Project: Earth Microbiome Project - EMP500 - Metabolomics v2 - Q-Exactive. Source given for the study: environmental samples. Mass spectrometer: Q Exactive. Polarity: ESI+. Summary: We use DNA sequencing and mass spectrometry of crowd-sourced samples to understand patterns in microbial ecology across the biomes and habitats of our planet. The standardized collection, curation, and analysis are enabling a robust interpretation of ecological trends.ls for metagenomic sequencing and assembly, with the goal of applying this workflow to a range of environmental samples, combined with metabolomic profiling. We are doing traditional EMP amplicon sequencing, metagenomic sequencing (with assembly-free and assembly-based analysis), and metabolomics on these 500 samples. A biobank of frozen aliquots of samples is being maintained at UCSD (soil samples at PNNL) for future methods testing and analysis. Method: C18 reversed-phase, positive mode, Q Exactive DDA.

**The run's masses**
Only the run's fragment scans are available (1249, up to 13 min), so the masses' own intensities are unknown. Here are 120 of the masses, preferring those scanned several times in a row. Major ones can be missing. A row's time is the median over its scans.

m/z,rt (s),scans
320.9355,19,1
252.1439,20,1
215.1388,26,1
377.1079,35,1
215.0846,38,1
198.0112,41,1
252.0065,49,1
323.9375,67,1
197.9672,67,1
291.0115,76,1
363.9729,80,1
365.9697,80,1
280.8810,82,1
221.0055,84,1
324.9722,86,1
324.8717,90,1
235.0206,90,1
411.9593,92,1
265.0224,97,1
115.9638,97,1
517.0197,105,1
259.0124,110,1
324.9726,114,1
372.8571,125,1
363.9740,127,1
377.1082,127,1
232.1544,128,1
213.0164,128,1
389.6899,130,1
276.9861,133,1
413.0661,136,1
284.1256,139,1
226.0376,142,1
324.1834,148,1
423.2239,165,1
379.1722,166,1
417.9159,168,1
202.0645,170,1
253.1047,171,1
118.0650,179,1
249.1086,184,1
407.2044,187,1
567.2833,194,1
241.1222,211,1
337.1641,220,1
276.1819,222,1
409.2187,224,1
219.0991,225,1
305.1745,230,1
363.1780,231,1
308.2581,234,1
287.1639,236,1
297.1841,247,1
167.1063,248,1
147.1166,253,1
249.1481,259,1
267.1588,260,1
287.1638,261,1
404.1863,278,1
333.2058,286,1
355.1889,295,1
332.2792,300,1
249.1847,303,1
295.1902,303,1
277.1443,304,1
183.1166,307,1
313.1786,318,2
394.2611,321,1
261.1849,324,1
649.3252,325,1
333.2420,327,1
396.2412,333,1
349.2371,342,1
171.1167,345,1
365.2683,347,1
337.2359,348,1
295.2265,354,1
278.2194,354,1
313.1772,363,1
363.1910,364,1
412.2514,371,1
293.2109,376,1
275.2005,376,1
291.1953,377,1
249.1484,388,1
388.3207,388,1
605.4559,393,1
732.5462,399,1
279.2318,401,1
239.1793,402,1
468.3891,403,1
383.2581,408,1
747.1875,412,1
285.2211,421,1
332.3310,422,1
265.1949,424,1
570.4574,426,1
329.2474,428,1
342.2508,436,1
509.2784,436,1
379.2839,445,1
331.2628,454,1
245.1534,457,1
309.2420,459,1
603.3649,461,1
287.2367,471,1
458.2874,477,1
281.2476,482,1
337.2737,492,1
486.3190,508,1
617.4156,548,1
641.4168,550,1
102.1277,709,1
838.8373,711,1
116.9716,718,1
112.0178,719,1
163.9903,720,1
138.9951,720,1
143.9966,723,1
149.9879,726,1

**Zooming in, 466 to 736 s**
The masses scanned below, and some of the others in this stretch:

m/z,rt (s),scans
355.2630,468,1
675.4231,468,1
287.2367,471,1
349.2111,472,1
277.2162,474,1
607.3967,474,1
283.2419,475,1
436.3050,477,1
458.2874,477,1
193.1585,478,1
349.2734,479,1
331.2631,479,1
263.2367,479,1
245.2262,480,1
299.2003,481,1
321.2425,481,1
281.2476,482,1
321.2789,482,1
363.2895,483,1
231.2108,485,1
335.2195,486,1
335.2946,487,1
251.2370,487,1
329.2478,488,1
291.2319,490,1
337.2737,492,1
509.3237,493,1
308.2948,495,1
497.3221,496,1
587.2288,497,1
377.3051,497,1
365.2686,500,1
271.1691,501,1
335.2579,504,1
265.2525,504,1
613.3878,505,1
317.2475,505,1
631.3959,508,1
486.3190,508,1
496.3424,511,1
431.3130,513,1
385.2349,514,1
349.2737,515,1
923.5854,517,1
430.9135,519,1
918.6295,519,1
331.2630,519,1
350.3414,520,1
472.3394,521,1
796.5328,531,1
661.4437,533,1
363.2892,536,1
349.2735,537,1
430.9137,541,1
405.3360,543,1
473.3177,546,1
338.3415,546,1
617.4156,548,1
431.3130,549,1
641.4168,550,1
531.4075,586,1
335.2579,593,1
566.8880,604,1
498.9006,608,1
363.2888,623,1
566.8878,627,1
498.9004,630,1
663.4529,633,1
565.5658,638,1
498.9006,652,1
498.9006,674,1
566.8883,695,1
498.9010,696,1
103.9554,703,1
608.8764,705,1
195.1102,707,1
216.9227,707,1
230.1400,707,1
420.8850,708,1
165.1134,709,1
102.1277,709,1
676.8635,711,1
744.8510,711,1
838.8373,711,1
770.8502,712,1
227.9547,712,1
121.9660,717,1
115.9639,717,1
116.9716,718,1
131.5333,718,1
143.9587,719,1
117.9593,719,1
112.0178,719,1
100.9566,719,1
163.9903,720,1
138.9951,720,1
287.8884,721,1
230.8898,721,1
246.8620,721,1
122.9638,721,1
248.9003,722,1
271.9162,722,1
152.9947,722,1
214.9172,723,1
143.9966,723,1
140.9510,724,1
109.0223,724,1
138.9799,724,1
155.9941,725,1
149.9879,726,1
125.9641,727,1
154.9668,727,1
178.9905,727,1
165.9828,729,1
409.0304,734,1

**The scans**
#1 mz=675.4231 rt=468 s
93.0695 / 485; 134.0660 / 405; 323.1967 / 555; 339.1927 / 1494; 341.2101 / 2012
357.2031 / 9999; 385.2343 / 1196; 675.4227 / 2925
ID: Likely formula C40H60O7 ([M+Na]+, ion C40H60NaO7+).
Peaks: 675.4227: precursor | 385.2343: C22H34NaO4+ | 357.2031: C20H30NaO4+ | 341.2101: C22H29O3+ | 339.1927: C20H28NaO3+ | 93.0695: C7H9+

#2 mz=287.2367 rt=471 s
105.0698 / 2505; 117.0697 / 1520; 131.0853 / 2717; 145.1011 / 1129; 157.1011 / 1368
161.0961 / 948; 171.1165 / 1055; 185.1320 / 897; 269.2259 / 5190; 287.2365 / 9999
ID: Ion formula C20H31O+; adduct and structure open.
Peaks: 287.2365: precursor | 269.2259: C20H29+ (loss of H2O) | 185.1320: C14H17+ (loss of C6H14O) | 171.1165: C13H15+ (loss of C7H16O) | 161.0961: C11H13O+ (loss of C9H18) | 157.1011: C12H13+ (loss of C8H18O) | 131.0853: C10H11+ (loss of C10H20O) | 117.0697: C9H9+ (loss of C11H22O) | 105.0698: C8H9+ (loss of C12H22O)

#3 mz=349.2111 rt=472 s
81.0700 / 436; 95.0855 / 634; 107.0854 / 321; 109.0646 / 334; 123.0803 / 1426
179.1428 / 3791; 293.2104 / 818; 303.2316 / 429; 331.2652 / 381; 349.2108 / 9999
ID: By mass alone: 123.0803 C8H11O+, 109.0646 C7H9O+, 107.0854 C8H11+, 95.0855 C7H11+, 81.0700 C6H9+. Formula candidates: C19H29N2O4+, score 0.15. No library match.

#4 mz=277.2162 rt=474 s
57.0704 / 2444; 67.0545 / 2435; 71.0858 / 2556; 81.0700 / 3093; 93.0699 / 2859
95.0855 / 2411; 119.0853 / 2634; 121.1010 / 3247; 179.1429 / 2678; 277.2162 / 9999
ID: Ion formula C18H29O2+; adduct and structure open. May be an in-source fragment.
Peaks: 277.2162: precursor | 179.1429: C12H19O+ (loss of C6H10O) | 121.1010: C9H13+ (loss of C9H16O2) | 119.0853: C9H11+ (loss of C9H18O2) | 95.0855: C7H11+ (loss of C11H18O2) | 93.0699: C7H9+ (loss of C11H20O2) | 81.0700: C6H9+ (loss of C12H20O2) | 71.0858: C5H11+ | 67.0545: C5H7+ | 57.0704: C4H9+

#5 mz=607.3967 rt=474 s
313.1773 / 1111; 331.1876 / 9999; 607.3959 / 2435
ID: Likely formula C36H56O6 ([M+Na]+, ion C36H56NaO6+). Class: Benzene and substituted derivatives.
Peaks: 607.3959: precursor | 331.1876: C18H28NaO4+ | 313.1773: C18H26NaO3+

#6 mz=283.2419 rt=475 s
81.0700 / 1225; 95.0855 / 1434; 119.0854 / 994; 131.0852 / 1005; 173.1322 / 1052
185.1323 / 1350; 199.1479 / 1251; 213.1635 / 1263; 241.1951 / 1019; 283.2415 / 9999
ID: Best ion formula, uncertain: C21H31+.
Peaks: 283.2415: precursor | 241.1951: C18H25+ (loss of C3H6) | 213.1635: C16H21+ (loss of C5H10) | 199.1479: C15H19+ (loss of C6H12) | 185.1323: C14H17+ (loss of C7H14) | 173.1322: C13H17+ (loss of C8H14) | 131.0852: C10H11+ (loss of C11H20) | 119.0854: C9H11+ (loss of C12H20) | 95.0855: C7H11+ (loss of C14H20) | 81.0700: C6H9+

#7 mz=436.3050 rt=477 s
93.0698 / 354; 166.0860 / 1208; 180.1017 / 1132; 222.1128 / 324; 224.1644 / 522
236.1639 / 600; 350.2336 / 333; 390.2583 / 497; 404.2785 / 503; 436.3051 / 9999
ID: Best ion formula, uncertain: C25H42NO5+. Another ion of the same compound would help confirm this.
Peaks: 436.3051: precursor | 404.2785: C24H38NO4+ (loss of CH4O) | 236.1639: C14H22NO2+ | 224.1644: C13H22NO2+ | 222.1128: C12H16NO3+ | 180.1017: C10H14NO2+ | 166.0860: C9H12NO2+ | 93.0698: C7H9+

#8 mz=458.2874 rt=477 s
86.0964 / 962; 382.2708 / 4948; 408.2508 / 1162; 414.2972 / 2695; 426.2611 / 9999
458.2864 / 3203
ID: Best ion formula, uncertain: C25H41NNaO5+.
Peaks: 458.2864: precursor | 426.2611: C24H37NNaO4+ (loss of CH4O) | 414.2972: C24H41NNaO3+ (loss of CO2) | 382.2708: C23H37NNaO2+ (loss of C2H4O3) | 86.0964: C5H12N+

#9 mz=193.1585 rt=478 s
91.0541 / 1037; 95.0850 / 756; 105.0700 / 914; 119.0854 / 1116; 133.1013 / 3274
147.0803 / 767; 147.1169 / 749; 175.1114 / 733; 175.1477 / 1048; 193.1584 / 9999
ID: Ion formula C13H21O+; adduct and structure open.
Peaks: 193.1584: precursor | 175.1477: C13H19+ (loss of H2O) | 147.1169: C11H15+ (loss of C2H6O) | 133.1013: C10H13+ (loss of C3H8O) | 119.0854: C9H11+ (loss of C4H10O) | 105.0700: C8H9+ (loss of C5H12O) | 95.0850: C7H11+ (loss of C6H10O) | 91.0541: C7H7+ (loss of C6H14O)

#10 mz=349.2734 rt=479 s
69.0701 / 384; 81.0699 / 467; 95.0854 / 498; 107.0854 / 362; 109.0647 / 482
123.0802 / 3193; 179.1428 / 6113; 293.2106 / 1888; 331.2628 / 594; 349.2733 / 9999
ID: Ion formula C22H37O3+; adduct and structure open.
Peaks: 349.2733: precursor | 331.2628: C22H35O2+ (loss of H2O) | 293.2106: C18H29O3+ (loss of C4H8) | 179.1428: C12H19O+ (loss of C10H18O2) | 123.0802: C8H11O+ | 109.0647: C7H9O+ | 107.0854: C8H11+ | 95.0854: C7H11+ | 81.0699: C6H9+ | 69.0701: C5H9+

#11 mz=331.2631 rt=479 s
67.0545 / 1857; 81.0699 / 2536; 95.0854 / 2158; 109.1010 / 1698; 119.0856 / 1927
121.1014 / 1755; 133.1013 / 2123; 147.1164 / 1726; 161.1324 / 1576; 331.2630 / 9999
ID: By mass alone: 161.1324 C12H17+, 147.1164 C11H15+, 133.1013 C10H13+, 121.1014 C9H13+, 119.0856 C9H11+, 109.1010 C8H13+, 95.0854 C7H11+, 81.0699 C6H9+, 67.0545 C5H7+. No formula scored well. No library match.

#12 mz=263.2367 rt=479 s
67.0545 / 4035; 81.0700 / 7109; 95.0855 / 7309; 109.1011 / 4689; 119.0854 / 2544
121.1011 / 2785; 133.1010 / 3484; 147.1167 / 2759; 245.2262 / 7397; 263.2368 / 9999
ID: Ion formula C18H31O+; adduct and structure open. Class: Fatty Acyls.
Peaks: 263.2368: precursor | 245.2262: C18H29+ (loss of H2O) | 147.1167: C11H15+ (loss of C7H16O) | 133.1010: C10H13+ (loss of C8H18O) | 121.1011: C9H13+ (loss of C9H18O) | 119.0854: C9H11+ (loss of C9H20O) | 109.1011: C8H13+ (loss of C10H18O) | 95.0855: C7H11+ (loss of C11H20O) | 81.0700: C6H9+ (loss of C12H22O) | 67.0545: C5H7+ (loss of C13H24O)

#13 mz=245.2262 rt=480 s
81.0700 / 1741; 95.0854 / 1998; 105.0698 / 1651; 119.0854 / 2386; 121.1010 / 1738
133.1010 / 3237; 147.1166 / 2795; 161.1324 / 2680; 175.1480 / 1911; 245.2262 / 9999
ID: Ion formula C18H29+; adduct and structure open.
Peaks: 245.2262: precursor | 175.1480: C13H19+ (loss of C5H10) | 161.1324: C12H17+ (loss of C6H12) | 147.1166: C11H15+ (loss of C7H14) | 133.1010: C10H13+ (loss of C8H16) | 121.1010: C9H13+ (loss of C9H16) | 119.0854: C9H11+ (loss of C9H18) | 105.0698: C8H9+ (loss of C10H20) | 95.0854: C7H11+ (loss of C11H18) | 81.0700: C6H9+ (loss of C12H20)

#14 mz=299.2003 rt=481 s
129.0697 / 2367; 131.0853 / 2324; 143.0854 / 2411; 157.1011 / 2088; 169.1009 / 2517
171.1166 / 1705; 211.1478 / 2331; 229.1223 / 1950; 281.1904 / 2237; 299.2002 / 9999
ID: Ion formula C20H27O2+; adduct and structure open.
Peaks: 299.2002: precursor | 281.1904: C20H25O+ (loss of H2O) | 229.1223: C15H17O2+ (loss of C5H10) | 211.1478: C16H19+ (loss of C4H8O2) | 171.1166: C13H15+ (loss of C7H12O2) | 169.1009: C13H13+ (loss of C7H14O2) | 157.1011: C12H13+ (loss of C8H14O2) | 143.0854: C11H11+ (loss of C9H16O2) | 131.0853: C10H11+ (loss of C10H16O2) | 129.0697: C10H9+ (loss of C10H18O2)

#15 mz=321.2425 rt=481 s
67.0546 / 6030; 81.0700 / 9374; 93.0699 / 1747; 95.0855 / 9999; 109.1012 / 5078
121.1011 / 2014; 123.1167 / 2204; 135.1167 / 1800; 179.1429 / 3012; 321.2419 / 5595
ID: Ion formula C20H33O3+; adduct and structure open.
Peaks: 321.2419: precursor | 179.1429: C12H19O+ (loss of C8H14O2) | 135.1167: C10H15+ (loss of C10H18O3) | 123.1167: C9H15+ (loss of C11H18O3) | 121.1011: C9H13+ | 109.1012: C8H13+ | 95.0855: C7H11+ | 93.0699: C7H9+ | 81.0700: C6H9+ | 67.0546: C5H7+

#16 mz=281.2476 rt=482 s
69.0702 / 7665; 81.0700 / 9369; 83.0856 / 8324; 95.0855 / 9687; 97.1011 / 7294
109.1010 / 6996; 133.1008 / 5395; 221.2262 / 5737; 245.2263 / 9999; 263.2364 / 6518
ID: Ion formula C18H33O2+; adduct and structure open.
Peaks: 263.2364: C18H31O+ (loss of H2O) | 245.2263: C18H29+ (loss of 2 H2O) | 221.2262: C16H29+ (loss of C2H4O2) | 133.1008: C10H13+ | 109.1010: C8H13+ (loss of C10H20O2) | 97.1011: C7H13+ (loss of C11H20O2) | 95.0855: C7H11+ (loss of C11H22O2) | 83.0856: C6H11+ (loss of C12H22O2) | 81.0700: C6H9+ | 69.0702: C5H9+

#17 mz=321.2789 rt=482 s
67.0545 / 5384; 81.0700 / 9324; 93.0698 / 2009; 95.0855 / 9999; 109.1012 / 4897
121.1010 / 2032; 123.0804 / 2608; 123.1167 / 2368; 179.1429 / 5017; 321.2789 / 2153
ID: A weak lead: FA 20:2;O methyl ester, C21H38O3, [M+H-H2O]+.
Peaks: 321.2789: precursor | 179.1429: C12H19O+ (loss of C9H18O) | 123.1167: C9H15+ (loss of C12H22O2) | 123.0804: C8H11O+ (loss of C13H26O) | 121.1010: C9H13+ | 109.1012: C8H13+ | 95.0855: C7H11+ | 93.0698: C7H9+ | 81.0700: C6H9+ | 67.0545: C5H7+

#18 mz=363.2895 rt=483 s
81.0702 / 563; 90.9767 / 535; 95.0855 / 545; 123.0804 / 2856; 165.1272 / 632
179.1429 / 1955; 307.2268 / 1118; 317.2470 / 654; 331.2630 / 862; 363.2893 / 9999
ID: [M+H]+ of C23H38O3; a weak lead is methyl 11-(3,4-dimethyl-5-pentylfuran-2-yl)undec-10-enoate, CCCCCc1oc(C=CCCCCCCCCC(=O)OC)c(C)c1C or something close to it.
Structure candidates for C23H38O3 [M+H]+, most likely first: methyl 11-(3,4-dimethyl-5-pentylfuran-2-yl)undec-10-enoate, CCCCCc1oc(C=CCCCCCCCCC(=O)OC)c(C)c1C, p=33% | something else, p=67%
Peaks: 363.2893: precursor | 331.2630: C22H35O2+ (loss of CH4O) | 317.2470: C21H33O2+ (loss of C2H6O) | 307.2268: C19H31O3+ (loss of C4H8) | 179.1429: C12H19O+ (loss of C11H20O2) | 165.1272: C11H17O+ (loss of C12H22O2) | 123.0804: C8H11O+ | 95.0855: C7H11+ | 81.0702: C6H9+

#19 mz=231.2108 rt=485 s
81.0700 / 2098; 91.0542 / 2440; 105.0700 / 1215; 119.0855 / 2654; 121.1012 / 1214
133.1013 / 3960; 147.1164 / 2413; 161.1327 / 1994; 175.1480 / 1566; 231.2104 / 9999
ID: Ion formula C17H27+; adduct and structure open.
Peaks: 231.2104: precursor | 175.1480: C13H19+ (loss of C4H8) | 161.1327: C12H17+ (loss of C5H10) | 147.1164: C11H15+ (loss of C6H12) | 133.1013: C10H13+ (loss of C7H14) | 121.1012: C9H13+ (loss of C8H14) | 119.0855: C9H11+ (loss of C8H16) | 105.0700: C8H9+ (loss of C9H18) | 91.0542: C7H7+ (loss of C10H20) | 81.0700: C6H9+ (loss of C11H18)

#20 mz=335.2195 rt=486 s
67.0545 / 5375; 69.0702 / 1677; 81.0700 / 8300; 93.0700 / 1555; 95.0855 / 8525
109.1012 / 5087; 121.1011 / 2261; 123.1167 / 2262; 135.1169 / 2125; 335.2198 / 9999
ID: Likely formula C18H32O4 ([M+Na]+, ion C18H32NaO4+).
Peaks: 335.2198: precursor | 135.1169: C10H15+ | 123.1167: C9H15+ | 121.1011: C9H13+ | 109.1012: C8H13+ | 95.0855: C7H11+ | 93.0700: C7H9+ | 81.0700: C6H9+ | 69.0702: C5H9+ | 67.0545: C5H7+

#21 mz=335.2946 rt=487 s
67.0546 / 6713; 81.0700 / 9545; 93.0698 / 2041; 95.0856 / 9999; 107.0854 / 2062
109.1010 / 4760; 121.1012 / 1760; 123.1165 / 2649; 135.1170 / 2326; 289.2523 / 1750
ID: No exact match. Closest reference: FA 18:3 ethyl ester ([M+H]+ 307.2632), shifted by +28.0313 (+C2H4). Likely C22H38O2, observed as [M+H]+. Probably C2H4 more (chain two carbons longer, or two methyls); the site is not known.
Peaks: 289.2523: C20H33O+ (loss of C2H6O) | 135.1170: C10H15+ | 123.1165: C9H15+ | 121.1012: C9H13+ | 109.1010: C8H13+ | 107.0854: C8H11+ | 95.0856: C7H11+ | 93.0698: C7H9+ | 81.0700: C6H9+ | 67.0546: C5H7+

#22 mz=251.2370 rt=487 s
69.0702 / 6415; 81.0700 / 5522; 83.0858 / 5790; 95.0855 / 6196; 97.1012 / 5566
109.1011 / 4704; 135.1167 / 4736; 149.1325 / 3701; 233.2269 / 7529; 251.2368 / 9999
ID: Precursor loses H2O to 233.2269. By mass alone: 149.1325 C11H17+, 135.1167 C10H15+, 109.1011 C8H13+, 97.1012 C7H13+, 95.0855 C7H11+, 83.0858 C6H11+, 81.0700 C6H9+, 69.0702 C5H9+. No formula scored well. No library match.

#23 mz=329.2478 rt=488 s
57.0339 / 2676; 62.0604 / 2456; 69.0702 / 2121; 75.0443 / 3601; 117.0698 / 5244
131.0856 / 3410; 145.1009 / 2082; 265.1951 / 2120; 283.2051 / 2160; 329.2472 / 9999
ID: Precursor loses C2H6O to 283.2051. By mass alone: 131.0856 C10H11+, 117.0698 C9H9+, 75.0443 C3H7O2+, 69.0702 C5H9+, 62.0604 C2H8NO+. No formula scored well. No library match.

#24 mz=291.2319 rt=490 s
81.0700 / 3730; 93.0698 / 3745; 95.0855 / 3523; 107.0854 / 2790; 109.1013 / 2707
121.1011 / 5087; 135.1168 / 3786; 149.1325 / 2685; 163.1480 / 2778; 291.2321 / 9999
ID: Ion formula C19H31O2+; adduct and structure open. Class: Fatty Acyls.
Peaks: 291.2321: precursor | 163.1480: C12H19+ (loss of C7H12O2) | 149.1325: C11H17+ (loss of C8H14O2) | 135.1168: C10H15+ (loss of C9H16O2) | 121.1011: C9H13+ (loss of C10H18O2) | 109.1013: C8H13+ (loss of C11H18O2) | 107.0854: C8H11+ (loss of C11H20O2) | 95.0855: C7H11+ (loss of C12H20O2) | 93.0698: C7H9+ (loss of C12H22O2) | 81.0700: C6H9+

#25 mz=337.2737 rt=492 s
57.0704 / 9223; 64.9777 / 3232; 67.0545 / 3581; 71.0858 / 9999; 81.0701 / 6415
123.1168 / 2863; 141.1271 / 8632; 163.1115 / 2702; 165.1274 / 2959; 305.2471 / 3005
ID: Ion formula C21H37O3+; adduct and structure open.
Peaks: 305.2471: C20H33O2+ (loss of CH4O) | 165.1274: C11H17O+ (loss of C10H20O2) | 163.1115: C11H15O+ (loss of C10H22O2) | 141.1271: C9H17O+ (loss of C12H20O2) | 123.1168: C9H15+ | 81.0701: C6H9+ | 71.0858: C5H11+ | 67.0545: C5H7+ | 57.0704: C4H9+

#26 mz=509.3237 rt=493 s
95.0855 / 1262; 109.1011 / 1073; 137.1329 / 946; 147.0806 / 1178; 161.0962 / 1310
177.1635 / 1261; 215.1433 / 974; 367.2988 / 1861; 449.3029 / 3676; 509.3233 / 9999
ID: Likely formula C30H46O5 ([M+Na]+, ion C30H46NaO5+).
Peaks: 509.3233: precursor | 449.3029: C28H42NaO3+ (loss of C2H4O2) | 367.2988: C26H39O+ (loss of C4H7NaO4) | 215.1433: C15H19O+ | 177.1635: C13H21+ | 161.0962: C11H13O+ | 147.0806: C10H11O+ | 137.1329: C10H17+ | 109.1011: C8H13+ | 95.0855: C7H11+

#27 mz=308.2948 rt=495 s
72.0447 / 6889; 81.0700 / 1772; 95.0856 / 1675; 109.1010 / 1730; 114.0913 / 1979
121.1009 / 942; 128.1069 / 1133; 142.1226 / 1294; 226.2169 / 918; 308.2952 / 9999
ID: A weak lead: FA 18:2 amide of dimethylamine, C20H37NO, [M+H]+.
Peaks: 308.2952: precursor | 226.2169: C14H28NO+ (loss of C6H10) | 142.1226: C8H16NO+ (loss of C12H22) | 128.1069: C7H14NO+ (loss of C13H24) | 121.1009: C9H13+ (loss of C11H25NO) | 114.0913: C6H12NO+ (loss of C14H26) | 109.1010: C8H13+ (loss of C12H25NO) | 95.0856: C7H11+ | 81.0700: C6H9+ | 72.0447: C3H6NO+

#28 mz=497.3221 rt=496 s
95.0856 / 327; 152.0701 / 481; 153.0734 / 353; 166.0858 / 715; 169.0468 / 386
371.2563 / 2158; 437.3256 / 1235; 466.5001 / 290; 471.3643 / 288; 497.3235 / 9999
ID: Best ion formula, uncertain: C29H46NaO5+. A better scan would help confirm this.
Peaks: 497.3235: precursor | 437.3256: C26H45O5+ (loss of C3HNa) | 371.2563: C22H36NaO3+ (loss of C7H10O2) | 169.0468: C6H10NaO4+ | 95.0856: C7H11+

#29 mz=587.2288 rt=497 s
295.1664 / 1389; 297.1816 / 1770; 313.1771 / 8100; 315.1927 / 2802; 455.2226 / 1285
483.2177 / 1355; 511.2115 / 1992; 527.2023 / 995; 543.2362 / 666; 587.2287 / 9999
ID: Best ion formula, uncertain: C35H31N4O5+. A better scan would help confirm this.

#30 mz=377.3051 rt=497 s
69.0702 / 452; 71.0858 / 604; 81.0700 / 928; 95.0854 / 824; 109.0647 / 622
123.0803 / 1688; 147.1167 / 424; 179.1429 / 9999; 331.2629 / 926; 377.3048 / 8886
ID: Likely formula C24H40O3 ([M+H]+, ion C24H41O3+). Class: Fatty Acyls.
Structure candidates for C24H40O3 [M+H]+, most likely first: CCCCCc1oc(C=CCCCCCCCCC(=O)OCC)c(C)c1C (in silico), p=16% | something else, p=84%
Peaks: 377.3048: precursor | 331.2629: C22H35O2+ (loss of C2H6O) | 179.1429: C12H19O+ (loss of C12H22O2) | 147.1167: C11H15+ | 123.0803: C8H11O+ | 109.0647: C7H9O+ | 95.0854: C7H11+ | 81.0700: C6H9+ | 71.0858: C5H11+ | 69.0702: C5H9+

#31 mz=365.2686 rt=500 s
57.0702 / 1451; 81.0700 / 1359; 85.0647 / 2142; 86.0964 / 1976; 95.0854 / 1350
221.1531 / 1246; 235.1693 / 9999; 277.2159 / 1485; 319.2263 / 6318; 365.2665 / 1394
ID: Precursor ion composition C22H37O4+; no structure assigned.
Peaks: 365.2665: precursor | 319.2263: C20H31O3+ (loss of C2H6O) | 277.2159: C18H29O2+ (loss of C4H8O2) | 235.1693: C15H23O2+ (loss of C7H14O2) | 221.1531: C14H21O2+ (loss of C8H16O2) | 95.0854: C7H11+ | 85.0647: C5H9O+ | 81.0700: C6H9+ | 57.0702: C4H9+

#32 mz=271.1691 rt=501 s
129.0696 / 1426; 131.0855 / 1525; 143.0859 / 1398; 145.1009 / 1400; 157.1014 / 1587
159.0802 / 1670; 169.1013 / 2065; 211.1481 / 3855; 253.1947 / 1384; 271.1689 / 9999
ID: Ion formula C18H23O2+; adduct and structure open.
Peaks: 271.1689: precursor | 211.1481: C16H19+ (loss of C2H4O2) | 169.1013: C13H13+ (loss of C5H10O2) | 159.0802: C11H11O+ (loss of C7H12O) | 157.1014: C12H13+ (loss of C6H10O2) | 143.0859: C11H11+ (loss of C7H12O2) | 131.0855: C10H11+ (loss of C8H12O2) | 129.0696: C10H9+ (loss of C8H14O2)

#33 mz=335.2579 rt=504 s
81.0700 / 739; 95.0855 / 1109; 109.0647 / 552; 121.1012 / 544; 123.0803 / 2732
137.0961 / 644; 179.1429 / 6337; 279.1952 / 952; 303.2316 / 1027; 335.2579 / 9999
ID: Ion formula C21H35O3+; adduct and structure open.
Peaks: 335.2579: precursor | 303.2316: C20H31O2+ (loss of CH4O) | 279.1952: C17H27O3+ (loss of C4H8) | 179.1429: C12H19O+ (loss of C9H16O2) | 137.0961: C9H13O+ (loss of C12H22O2) | 123.0803: C8H11O+ | 121.1012: C9H13+ | 109.0647: C7H9O+ | 95.0855: C7H11+ | 81.0700: C6H9+

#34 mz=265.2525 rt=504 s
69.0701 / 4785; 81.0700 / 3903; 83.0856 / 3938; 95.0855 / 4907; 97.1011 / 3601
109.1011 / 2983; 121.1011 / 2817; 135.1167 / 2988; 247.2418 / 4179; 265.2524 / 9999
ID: Lipid FA 18:1 (C18H34O2, [M+H-H2O]+), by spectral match.
Peaks: 265.2524: precursor | 247.2418: C18H31+ (loss of H2O) | 135.1167: C10H15+ (loss of C8H18O) | 121.1011: C9H13+ (loss of C9H20O) | 109.1011: C8H13+ (loss of C10H20O) | 97.1011: C7H13+ (loss of C11H20O) | 95.0855: C7H11+ (loss of C11H22O) | 83.0856: C6H11+ (loss of C12H22O) | 81.0700: C6H9+ (loss of C12H24O) | 69.0701: C5H9+ (loss of C13H24O)

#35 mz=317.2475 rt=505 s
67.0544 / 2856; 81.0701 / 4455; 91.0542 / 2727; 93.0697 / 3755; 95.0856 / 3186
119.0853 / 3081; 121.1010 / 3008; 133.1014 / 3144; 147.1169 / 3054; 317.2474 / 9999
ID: Ion formula C21H33O2+; adduct and structure open.
Peaks: 317.2474: precursor | 147.1169: C11H15+ (loss of C10H18O2) | 133.1014: C10H13+ (loss of C11H20O2) | 121.1010: C9H13+ (loss of C12H20O2) | 119.0853: C9H11+ (loss of C12H22O2) | 95.0856: C7H11+ | 93.0697: C7H9+ | 91.0542: C7H7+ | 81.0701: C6H9+ | 67.0544: C5H7+

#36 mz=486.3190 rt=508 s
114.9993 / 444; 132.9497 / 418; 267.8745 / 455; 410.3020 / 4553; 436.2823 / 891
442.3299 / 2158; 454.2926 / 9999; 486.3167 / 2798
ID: Best ion formula, uncertain: C27H45NNaO5+.
Peaks: 486.3167: precursor | 454.2926: C26H41NNaO4+ (loss of CH4O) | 442.3299: C26H45NNaO3+ (loss of CO2) | 410.3020: C25H41NNaO2+ (loss of C2H4O3) | 114.9993: C2H4NaO4+

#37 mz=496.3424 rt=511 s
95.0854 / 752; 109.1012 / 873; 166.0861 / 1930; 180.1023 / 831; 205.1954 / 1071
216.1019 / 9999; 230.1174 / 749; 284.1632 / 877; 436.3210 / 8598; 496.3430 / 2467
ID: Ion formula C31H46NO4+; adduct and structure open.
Peaks: 496.3430: precursor | 436.3210: C29H42NO2+ (loss of C2H4O2) | 230.1174: C14H16NO2+ | 216.1019: C13H14NO2+ | 205.1954: C15H25+ | 180.1023: C10H14NO2+ | 166.0861: C9H12NO2+ | 109.1012: C8H13+ | 95.0854: C7H11+

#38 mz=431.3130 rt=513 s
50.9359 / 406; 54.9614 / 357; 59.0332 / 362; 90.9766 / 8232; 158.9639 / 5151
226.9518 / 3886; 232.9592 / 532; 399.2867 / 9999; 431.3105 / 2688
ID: Ion formula C25H44NaO4+; adduct and structure open. Another ion of the same compound would help confirm this. Some main peaks are unassigned, so the spectrum may be mixed.

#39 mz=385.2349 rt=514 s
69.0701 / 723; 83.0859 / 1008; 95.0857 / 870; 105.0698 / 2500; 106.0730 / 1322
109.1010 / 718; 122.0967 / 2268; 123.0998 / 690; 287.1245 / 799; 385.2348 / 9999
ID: Best ion formula, uncertain: C22H34NaO4+. A better scan would help confirm this.
Peaks: 385.2348: precursor | 287.1245: C15H20NaO4+ (loss of C7H14) | 109.1010: C8H13+ | 105.0698: C8H9+ | 95.0857: C7H11+ | 83.0859: C6H11+ | 69.0701: C5H9+

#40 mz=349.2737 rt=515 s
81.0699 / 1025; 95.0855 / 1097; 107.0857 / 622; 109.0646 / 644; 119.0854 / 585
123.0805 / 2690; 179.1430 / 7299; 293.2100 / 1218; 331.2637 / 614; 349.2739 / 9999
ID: Ion formula C22H37O3+; adduct and structure open.
Peaks: 349.2739: precursor | 331.2637: C22H35O2+ (loss of H2O) | 293.2100: C18H29O3+ (loss of C4H8) | 179.1430: C12H19O+ (loss of C10H18O2) | 123.0805: C8H11O+ | 119.0854: C9H11+ | 109.0646: C7H9O+ | 107.0857: C8H11+ | 95.0855: C7H11+ | 81.0699: C6H9+

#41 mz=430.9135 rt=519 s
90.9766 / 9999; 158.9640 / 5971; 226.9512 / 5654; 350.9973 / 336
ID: Reads as salt cluster ion.

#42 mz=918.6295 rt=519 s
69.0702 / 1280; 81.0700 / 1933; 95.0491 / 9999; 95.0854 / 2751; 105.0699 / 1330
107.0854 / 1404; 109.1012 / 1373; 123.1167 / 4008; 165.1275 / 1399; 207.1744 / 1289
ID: By mass alone: 165.1275 C11H17O+, 123.1167 C9H15+, 109.1012 C8H13+, 107.0854 C8H11+, 105.0699 C8H9+, 95.0854 C7H11+, 95.0491 C6H7O+, 81.0700 C6H9+, 69.0702 C5H9+. No formula scored well. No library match.

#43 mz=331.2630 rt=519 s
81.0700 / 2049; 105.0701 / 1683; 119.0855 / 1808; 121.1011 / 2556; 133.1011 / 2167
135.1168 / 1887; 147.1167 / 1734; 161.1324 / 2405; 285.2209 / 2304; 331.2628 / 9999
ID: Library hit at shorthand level: FA 20:5 ethyl ester | C22H34O2 | [M+H]+. The chain is known only by its carbons and double bonds. Compound class: fatty acid ester.
Peaks: 331.2628: precursor | 285.2209: C20H29O+ (loss of C2H6O) | 161.1324: C12H17+ (loss of C10H18O2) | 147.1167: C11H15+ (loss of C11H20O2) | 135.1168: C10H15+ (loss of C12H20O2) | 133.1011: C10H13+ (loss of C12H22O2) | 121.1011: C9H13+ | 119.0855: C9H11+ | 105.0701: C8H9+ | 81.0700: C6H9+

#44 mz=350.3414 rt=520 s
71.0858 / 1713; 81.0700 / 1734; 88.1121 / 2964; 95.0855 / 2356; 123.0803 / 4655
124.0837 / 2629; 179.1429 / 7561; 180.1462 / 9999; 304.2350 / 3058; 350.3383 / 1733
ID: Best ion formula, uncertain: C23H44NO+.
Peaks: 350.3383: precursor | 179.1429: C12H19O+ (loss of C11H25N) | 123.0803: C8H11O+ | 95.0855: C7H11+ | 88.1121: C5H14N+ | 81.0700: C6H9+ | 71.0858: C5H11+

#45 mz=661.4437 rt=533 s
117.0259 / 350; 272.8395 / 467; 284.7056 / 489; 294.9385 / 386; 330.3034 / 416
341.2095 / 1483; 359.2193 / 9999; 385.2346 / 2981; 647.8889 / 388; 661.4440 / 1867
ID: Formula candidates: C35H66O9P+, score 0.48. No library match.

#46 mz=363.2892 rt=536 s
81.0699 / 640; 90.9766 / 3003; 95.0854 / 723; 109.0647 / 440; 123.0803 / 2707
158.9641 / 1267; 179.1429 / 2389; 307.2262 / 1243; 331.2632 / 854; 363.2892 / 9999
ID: Likely formula C23H38O3 ([M+H]+, ion C23H39O3+).
Structure candidates for C23H38O3 [M+H]+, most likely first: methyl 11-(3,4-dimethyl-5-pentylfuran-2-yl)undec-10-enoate, CCCCCc1oc(C=CCCCCCCCCC(=O)OC)c(C)c1C, p=54% | something else, p=46%
Peaks: 363.2892: precursor | 331.2632: C22H35O2+ (loss of CH4O) | 307.2262: C19H31O3+ (loss of C4H8) | 179.1429: C12H19O+ (loss of C11H20O2) | 123.0803: C8H11O+ | 109.0647: C7H9O+ | 95.0854: C7H11+ | 81.0699: C6H9+

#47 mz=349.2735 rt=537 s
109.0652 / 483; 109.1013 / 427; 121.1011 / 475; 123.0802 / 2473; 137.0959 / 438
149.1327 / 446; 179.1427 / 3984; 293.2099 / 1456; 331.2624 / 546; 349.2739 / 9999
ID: Likely formula C22H36O3 ([M+H]+, ion C22H37O3+).
Structure candidates for C22H36O3 [M+H]+, most likely first: 12,15-Epoxy-13,14-dimethyleicosa-10,12,14-trienoic acid, CCCCCc1oc(C=CCCCCCCCCC(=O)O)c(C)c1C, p=38% | something else, p=62%
Peaks: 349.2739: precursor | 331.2624: C22H35O2+ (loss of H2O) | 179.1427: C12H19O+ (loss of C10H18O2) | 149.1327: C11H17+ | 137.0959: C9H13O+ | 123.0802: C8H11O+ | 121.1011: C9H13+ | 109.1013: C8H13+ | 109.0652: C7H9O+

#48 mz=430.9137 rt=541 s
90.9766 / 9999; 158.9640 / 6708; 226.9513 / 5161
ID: Reads as salt cluster ion.

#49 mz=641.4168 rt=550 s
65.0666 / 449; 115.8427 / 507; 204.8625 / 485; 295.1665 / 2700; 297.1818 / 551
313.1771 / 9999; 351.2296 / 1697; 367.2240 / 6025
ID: Formula candidates: C35H62O8P+, score 0.46. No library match.

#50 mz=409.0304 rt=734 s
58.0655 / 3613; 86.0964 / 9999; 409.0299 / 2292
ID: By mass alone: 86.0964 C5H12N+, 58.0655 C3H8N+. No formula scored well. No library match.

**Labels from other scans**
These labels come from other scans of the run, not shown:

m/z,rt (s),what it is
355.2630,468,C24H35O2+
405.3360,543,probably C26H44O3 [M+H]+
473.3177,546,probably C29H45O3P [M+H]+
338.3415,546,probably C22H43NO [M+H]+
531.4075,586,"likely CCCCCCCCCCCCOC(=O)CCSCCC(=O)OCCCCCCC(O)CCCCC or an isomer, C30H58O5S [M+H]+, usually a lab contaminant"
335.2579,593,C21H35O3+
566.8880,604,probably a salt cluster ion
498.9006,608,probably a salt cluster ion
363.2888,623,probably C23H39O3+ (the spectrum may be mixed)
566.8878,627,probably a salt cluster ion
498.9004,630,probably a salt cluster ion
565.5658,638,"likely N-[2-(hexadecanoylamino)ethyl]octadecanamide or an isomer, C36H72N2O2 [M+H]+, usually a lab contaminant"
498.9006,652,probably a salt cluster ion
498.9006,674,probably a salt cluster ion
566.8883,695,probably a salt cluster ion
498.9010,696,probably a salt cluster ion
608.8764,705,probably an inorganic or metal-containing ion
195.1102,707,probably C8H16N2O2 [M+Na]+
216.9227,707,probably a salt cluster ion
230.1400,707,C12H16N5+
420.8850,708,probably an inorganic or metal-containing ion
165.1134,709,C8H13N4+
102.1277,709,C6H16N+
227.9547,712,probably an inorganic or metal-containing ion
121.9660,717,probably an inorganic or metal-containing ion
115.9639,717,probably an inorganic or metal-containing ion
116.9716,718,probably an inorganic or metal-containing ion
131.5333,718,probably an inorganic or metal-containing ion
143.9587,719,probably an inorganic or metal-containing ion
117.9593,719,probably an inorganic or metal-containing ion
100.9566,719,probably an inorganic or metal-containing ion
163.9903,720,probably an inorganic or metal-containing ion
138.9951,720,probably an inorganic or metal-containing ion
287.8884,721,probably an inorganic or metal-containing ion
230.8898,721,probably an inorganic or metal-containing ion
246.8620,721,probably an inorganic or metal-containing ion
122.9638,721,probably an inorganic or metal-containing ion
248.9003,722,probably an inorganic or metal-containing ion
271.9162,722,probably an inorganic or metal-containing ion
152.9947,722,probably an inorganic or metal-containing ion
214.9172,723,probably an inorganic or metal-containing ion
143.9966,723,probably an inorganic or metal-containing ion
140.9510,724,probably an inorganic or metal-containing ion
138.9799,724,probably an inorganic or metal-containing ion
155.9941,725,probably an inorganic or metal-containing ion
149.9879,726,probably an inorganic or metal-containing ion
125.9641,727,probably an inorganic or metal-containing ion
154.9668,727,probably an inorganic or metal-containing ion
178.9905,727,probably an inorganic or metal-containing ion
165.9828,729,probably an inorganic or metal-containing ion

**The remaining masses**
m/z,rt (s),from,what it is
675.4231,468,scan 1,probably C40H60O7 [M+Na]+
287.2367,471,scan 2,C20H31O+
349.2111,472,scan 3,unassigned
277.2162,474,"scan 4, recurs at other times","C18H29O2+ (perhaps background, or a peak's tail)"
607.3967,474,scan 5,probably C36H56O6 [M+Na]+
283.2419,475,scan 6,tentatively C21H31+
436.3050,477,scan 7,tentatively C25H42NO5+
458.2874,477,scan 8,tentatively C25H41NNaO5+
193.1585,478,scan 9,C13H21O+
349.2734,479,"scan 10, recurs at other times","C22H37O3+ (perhaps background, or a peak's tail)"
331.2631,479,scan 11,unassigned
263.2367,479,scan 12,C18H31O+
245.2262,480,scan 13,C18H29+
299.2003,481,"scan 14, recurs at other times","C20H27O2+ (perhaps background, or a peak's tail)"
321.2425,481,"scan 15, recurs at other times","C20H33O3+ (perhaps background, or a peak's tail)"
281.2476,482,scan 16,C18H33O2+
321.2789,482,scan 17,"tentatively FA 20:2;O methyl ester, C21H38O3 [M+H-H2O]+"
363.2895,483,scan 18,"tentatively methyl 11-(3,4-dimethyl-5-pentylfuran-2-yl)undec-10-enoate or an isomer, C23H38O3 [M+H]+"
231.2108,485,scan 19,C17H27+
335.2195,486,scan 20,probably C18H32O4 [M+Na]+
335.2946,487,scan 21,probably C22H38O2 [M+H]+
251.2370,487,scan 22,unassigned
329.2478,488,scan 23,unassigned
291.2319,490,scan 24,C19H31O2+
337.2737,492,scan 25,C21H37O3+
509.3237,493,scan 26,probably C30H46O5 [M+Na]+
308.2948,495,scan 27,"tentatively FA 18:2 amide of dimethylamine, C20H37NO [M+H]+"
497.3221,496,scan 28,tentatively C29H46NaO5+
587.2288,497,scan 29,tentatively C35H31N4O5+
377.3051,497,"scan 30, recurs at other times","probably C24H40O3 [M+H]+ (perhaps background, or a peak's tail)"
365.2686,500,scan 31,C22H37O4+
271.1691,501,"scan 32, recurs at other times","C18H23O2+ (perhaps background, or a peak's tail)"
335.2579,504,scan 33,C21H35O3+
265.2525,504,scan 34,"putatively FA 18:1, C18H34O2 [M+H-H2O]+"
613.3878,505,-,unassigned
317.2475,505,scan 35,C21H33O2+
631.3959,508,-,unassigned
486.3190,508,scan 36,tentatively C27H45NNaO5+
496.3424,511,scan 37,C31H46NO4+
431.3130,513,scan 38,probably C25H44NaO4+ (the spectrum may be mixed)
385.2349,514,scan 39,tentatively C22H34NaO4+
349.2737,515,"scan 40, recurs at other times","C22H37O3+ (perhaps background, or a peak's tail)"
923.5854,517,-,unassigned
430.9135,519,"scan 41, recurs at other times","probably a salt cluster ion (perhaps background, or a peak's tail)"
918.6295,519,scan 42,unassigned
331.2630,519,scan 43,"putatively FA 20:5 ethyl ester, C22H34O2 [M+H]+"
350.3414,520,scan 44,tentatively C23H44NO+
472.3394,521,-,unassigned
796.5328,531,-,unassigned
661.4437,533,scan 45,unassigned
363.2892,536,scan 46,probably C23H38O3 [M+H]+
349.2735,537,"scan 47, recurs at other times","probably C22H36O3 [M+H]+ (perhaps background, or a peak's tail)"
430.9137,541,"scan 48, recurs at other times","probably a salt cluster ion (perhaps background, or a peak's tail)"
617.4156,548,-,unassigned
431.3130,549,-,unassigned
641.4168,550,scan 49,unassigned
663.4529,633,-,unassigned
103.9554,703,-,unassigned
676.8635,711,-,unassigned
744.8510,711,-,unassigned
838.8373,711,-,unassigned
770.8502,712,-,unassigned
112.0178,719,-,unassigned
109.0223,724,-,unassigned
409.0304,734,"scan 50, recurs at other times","unassigned (perhaps background, or a peak's tail)"